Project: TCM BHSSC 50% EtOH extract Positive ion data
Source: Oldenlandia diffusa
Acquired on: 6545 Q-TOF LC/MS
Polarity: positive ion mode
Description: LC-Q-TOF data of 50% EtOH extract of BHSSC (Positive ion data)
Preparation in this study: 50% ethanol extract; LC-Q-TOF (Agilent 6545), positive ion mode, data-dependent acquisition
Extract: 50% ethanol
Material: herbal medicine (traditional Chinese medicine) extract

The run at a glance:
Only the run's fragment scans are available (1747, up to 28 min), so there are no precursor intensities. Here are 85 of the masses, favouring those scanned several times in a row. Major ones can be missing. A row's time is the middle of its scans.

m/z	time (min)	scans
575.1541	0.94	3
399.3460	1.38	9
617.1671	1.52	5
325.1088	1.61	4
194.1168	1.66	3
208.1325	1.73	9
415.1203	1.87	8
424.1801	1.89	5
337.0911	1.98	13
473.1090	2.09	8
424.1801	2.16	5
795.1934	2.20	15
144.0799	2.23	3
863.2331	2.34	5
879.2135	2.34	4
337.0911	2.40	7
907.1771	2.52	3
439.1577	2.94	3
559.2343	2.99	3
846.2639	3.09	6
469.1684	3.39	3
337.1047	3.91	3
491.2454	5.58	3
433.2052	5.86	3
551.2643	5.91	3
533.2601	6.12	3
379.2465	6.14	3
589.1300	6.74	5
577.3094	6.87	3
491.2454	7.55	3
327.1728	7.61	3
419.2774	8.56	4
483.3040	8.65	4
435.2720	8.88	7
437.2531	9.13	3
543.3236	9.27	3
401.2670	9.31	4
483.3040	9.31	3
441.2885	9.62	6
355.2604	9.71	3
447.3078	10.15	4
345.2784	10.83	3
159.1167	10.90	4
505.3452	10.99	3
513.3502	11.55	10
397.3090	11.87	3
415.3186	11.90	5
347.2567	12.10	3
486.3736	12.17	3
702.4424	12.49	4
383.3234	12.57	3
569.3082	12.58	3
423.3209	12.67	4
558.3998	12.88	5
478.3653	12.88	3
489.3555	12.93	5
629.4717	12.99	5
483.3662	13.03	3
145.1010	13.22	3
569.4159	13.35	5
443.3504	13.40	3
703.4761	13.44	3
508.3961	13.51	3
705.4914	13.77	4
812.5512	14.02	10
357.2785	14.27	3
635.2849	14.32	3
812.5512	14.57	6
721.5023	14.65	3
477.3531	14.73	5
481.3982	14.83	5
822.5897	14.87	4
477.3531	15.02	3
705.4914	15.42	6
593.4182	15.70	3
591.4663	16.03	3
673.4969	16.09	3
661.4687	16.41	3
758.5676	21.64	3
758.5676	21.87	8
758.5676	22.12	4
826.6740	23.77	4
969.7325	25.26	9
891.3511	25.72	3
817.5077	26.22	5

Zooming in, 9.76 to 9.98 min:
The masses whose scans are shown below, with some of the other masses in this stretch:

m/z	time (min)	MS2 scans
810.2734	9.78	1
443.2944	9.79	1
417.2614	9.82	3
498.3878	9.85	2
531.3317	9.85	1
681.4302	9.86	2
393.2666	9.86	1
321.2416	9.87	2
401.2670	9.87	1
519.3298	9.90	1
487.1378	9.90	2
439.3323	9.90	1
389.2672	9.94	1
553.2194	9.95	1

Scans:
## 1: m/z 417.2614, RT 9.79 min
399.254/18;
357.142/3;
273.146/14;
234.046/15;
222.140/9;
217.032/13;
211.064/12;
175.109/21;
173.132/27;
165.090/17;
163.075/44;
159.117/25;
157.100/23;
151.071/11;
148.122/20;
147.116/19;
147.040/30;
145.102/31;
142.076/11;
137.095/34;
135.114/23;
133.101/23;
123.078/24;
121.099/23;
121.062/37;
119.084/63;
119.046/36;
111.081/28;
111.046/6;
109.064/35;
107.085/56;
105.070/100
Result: Tentative composition C25H37O5+.

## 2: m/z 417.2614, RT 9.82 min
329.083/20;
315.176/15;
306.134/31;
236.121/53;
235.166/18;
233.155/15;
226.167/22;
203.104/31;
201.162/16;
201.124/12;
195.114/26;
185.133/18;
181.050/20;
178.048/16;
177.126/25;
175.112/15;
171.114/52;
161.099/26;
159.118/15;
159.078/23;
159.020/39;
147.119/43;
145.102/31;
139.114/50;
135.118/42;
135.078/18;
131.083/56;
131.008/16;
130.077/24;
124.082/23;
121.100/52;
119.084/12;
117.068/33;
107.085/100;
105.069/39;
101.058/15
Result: Tentative composition C25H37O5+. A better scan would help confirm this. Much of the strong signal is not assigned to this ion.

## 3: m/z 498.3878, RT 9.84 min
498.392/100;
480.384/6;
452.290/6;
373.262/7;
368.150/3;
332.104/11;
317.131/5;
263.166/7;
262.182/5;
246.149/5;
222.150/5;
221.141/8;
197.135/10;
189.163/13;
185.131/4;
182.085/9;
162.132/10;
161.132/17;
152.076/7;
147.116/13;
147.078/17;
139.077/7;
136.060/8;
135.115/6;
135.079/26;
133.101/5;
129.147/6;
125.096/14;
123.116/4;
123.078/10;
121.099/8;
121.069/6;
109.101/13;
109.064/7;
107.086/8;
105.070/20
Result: Fragments with one fitting formula: 161.132 C12H17+, 109.101 C8H13+, 107.086 C8H11+, 105.070 C8H9+. No confident formula. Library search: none.

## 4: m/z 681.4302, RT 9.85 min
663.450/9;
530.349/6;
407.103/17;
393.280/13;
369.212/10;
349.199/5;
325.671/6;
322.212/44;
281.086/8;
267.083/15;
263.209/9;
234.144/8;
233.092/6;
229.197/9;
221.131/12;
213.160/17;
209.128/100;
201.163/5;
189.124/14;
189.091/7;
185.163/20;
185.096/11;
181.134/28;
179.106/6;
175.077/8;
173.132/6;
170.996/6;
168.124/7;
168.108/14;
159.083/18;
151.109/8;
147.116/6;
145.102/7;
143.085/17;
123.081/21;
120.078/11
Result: Fragments with one fitting formula: 173.132 C13H17+, 145.102 C11H13+. No confident formula. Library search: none.

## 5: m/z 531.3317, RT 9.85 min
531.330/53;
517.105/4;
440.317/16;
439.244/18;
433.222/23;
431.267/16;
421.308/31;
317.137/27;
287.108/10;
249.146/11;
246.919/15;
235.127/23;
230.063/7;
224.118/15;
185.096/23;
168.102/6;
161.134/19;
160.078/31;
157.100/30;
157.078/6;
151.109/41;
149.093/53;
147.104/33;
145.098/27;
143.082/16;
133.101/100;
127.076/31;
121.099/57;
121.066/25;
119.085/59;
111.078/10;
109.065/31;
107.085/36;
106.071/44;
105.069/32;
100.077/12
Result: Assigned product ions: 119.085 C9H11+, 107.085 C8H11+. Tentative composition C31H47O7+.

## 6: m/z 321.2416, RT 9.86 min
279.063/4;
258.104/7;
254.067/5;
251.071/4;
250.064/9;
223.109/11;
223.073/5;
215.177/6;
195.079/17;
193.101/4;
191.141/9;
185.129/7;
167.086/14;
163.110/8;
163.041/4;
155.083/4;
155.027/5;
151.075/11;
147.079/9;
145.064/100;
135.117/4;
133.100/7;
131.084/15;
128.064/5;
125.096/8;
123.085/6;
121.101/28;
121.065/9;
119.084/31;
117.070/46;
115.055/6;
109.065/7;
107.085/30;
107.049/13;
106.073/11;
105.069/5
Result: Likely formula C20H32O3 ([M+H]+, ion C20H33O3+).

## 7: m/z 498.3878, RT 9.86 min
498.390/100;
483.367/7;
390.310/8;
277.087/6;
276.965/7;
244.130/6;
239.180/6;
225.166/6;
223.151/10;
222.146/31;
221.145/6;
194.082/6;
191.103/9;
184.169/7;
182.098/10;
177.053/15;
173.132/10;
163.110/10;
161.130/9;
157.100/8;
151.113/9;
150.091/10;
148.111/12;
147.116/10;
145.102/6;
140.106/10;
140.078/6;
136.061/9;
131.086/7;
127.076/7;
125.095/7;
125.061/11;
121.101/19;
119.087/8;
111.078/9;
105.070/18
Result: Fragments with one fitting formula: 173.132 C13H17+, 145.102 C11H13+, 131.086 C10H11+, 127.076 C7H11O2+, 105.070 C8H9+. No confident formula. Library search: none.

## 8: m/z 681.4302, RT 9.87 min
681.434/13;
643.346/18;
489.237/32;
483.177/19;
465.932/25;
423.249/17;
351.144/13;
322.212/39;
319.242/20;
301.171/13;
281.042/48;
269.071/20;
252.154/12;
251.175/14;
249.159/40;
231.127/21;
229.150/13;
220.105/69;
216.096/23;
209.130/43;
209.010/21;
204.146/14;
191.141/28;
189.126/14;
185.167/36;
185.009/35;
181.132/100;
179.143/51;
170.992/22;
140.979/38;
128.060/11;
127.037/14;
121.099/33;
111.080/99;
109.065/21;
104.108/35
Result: Fragments with one fitting formula: 104.108 C5H14NO+. Commonly read as 104.108 (choline), though other structures fit. No confident formula. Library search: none.

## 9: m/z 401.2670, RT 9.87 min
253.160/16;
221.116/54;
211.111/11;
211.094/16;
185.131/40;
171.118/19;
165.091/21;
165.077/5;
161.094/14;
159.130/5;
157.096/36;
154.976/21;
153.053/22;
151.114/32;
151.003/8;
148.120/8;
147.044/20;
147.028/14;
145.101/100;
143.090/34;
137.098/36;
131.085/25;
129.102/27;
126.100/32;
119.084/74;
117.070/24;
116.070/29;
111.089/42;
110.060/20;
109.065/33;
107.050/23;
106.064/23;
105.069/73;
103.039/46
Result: Fragments with one fitting formula: 145.101 C11H13+, 117.070 C9H9+, 116.070 C5H10NO2+, 105.069 C8H9+, 103.039 C4H7O3+. No confident formula. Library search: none.

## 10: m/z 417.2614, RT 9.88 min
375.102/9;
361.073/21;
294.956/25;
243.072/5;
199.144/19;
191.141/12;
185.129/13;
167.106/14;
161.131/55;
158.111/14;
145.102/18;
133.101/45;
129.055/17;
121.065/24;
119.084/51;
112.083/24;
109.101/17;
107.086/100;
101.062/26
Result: Tentative composition C25H37O5+. A better scan would help confirm this.

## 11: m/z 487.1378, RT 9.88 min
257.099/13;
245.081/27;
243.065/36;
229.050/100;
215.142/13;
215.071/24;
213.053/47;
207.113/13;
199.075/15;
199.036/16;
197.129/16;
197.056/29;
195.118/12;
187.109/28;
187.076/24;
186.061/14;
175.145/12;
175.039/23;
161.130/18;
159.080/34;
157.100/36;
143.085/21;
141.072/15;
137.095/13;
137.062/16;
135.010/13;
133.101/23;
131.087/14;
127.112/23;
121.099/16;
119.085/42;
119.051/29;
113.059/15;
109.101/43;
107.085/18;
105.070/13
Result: Fragments with one fitting formula: 143.085 C11H11+, 127.112 C8H15O+, 119.085 C9H11+, 109.101 C8H13+, 107.085 C8H11+. Candidate ion formulas, none certain: C23H28NaO8S+ 0.11. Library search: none.

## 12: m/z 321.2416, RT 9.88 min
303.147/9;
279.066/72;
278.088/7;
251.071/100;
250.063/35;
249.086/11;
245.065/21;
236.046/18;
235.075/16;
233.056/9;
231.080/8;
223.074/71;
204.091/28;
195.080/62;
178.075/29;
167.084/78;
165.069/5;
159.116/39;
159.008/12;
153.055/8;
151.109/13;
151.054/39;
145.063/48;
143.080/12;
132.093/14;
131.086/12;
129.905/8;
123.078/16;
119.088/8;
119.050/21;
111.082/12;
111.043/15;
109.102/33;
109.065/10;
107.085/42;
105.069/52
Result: Assigned ions: 167.084 C13H11+, 159.116 C12H15+, 145.063 C10H9O+, 109.102 C8H13+, 107.085 C8H11+, 105.069 C8H9+. Tentative composition C20H33O3+. Much of the strong signal is not assigned to this ion.

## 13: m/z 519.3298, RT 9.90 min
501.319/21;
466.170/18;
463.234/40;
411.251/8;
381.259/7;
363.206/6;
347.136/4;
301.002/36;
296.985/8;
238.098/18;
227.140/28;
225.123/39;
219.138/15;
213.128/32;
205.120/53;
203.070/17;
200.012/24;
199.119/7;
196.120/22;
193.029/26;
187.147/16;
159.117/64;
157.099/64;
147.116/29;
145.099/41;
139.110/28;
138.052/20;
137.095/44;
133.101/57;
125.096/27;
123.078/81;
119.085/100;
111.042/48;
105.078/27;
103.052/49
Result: Precursor loses H2O to 501.319. Assigned product ions: 213.128 C15H17O+, 205.120 C13H17O2+, 159.117 C12H15+, 147.116 C11H15+, 137.095 C9H13O+, 119.085 C9H11+. Tentative composition C30H47O7+.

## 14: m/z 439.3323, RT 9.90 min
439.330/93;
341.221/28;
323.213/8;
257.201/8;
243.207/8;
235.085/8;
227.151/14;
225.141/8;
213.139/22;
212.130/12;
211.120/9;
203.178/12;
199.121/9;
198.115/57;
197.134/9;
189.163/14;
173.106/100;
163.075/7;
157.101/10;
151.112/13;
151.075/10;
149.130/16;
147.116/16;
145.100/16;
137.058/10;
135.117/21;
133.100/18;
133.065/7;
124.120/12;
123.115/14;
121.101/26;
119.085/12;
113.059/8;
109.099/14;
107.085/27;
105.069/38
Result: Fragments with one fitting formula: 157.101 C12H13+, 151.112 C10H15O+, 135.117 C10H15+, 119.085 C9H11+. Candidate ion formulas, none certain: C28H43N2O2+ 0.40. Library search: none.

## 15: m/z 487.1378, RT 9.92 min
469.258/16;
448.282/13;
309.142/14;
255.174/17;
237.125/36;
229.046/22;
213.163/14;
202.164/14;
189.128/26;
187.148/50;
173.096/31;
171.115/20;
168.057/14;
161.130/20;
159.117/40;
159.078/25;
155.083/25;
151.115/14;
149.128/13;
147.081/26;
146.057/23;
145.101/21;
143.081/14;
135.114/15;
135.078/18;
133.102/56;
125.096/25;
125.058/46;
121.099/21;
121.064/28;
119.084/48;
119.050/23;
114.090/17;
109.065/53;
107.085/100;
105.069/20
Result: Fragments with one fitting formula: 159.117 C12H15+, 145.101 C11H13+, 107.085 C8H11+, 105.069 C8H9+. No confident formula. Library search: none.

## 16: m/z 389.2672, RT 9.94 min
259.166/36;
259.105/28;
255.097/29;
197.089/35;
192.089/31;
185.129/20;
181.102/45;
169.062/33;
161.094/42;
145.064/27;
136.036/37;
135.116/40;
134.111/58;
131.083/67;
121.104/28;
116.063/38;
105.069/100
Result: Tentative composition C24H37O4+. This ion alone may not settle the call. Much of the strong signal is not assigned to this ion.

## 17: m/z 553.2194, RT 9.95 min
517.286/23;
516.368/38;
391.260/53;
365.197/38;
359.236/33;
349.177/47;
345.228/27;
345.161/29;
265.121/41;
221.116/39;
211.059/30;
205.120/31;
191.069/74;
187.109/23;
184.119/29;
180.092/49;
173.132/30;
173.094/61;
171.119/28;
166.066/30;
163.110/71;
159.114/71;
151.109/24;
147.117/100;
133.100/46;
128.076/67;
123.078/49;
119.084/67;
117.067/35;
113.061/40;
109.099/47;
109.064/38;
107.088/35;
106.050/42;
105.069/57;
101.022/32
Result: Fragments with one fitting formula: 147.117 C11H15+, 113.061 C6H9O2+, 106.050 C3H8NO3+. No confident formula. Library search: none.

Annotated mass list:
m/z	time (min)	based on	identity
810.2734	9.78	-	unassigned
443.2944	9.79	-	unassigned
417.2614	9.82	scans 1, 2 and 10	tentatively C25H37O5+
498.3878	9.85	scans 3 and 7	unassigned
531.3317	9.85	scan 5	tentatively C31H47O7+
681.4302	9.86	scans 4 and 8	unassigned
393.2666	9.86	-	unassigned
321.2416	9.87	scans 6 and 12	probably C20H32O3 [M+H]+
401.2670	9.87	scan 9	unassigned
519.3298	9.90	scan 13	tentatively C30H47O7+
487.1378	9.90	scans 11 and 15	unassigned
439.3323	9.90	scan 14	unassigned
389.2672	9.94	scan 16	tentatively C24H37O4+ (the spectrum may be mixed)
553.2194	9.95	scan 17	unassigned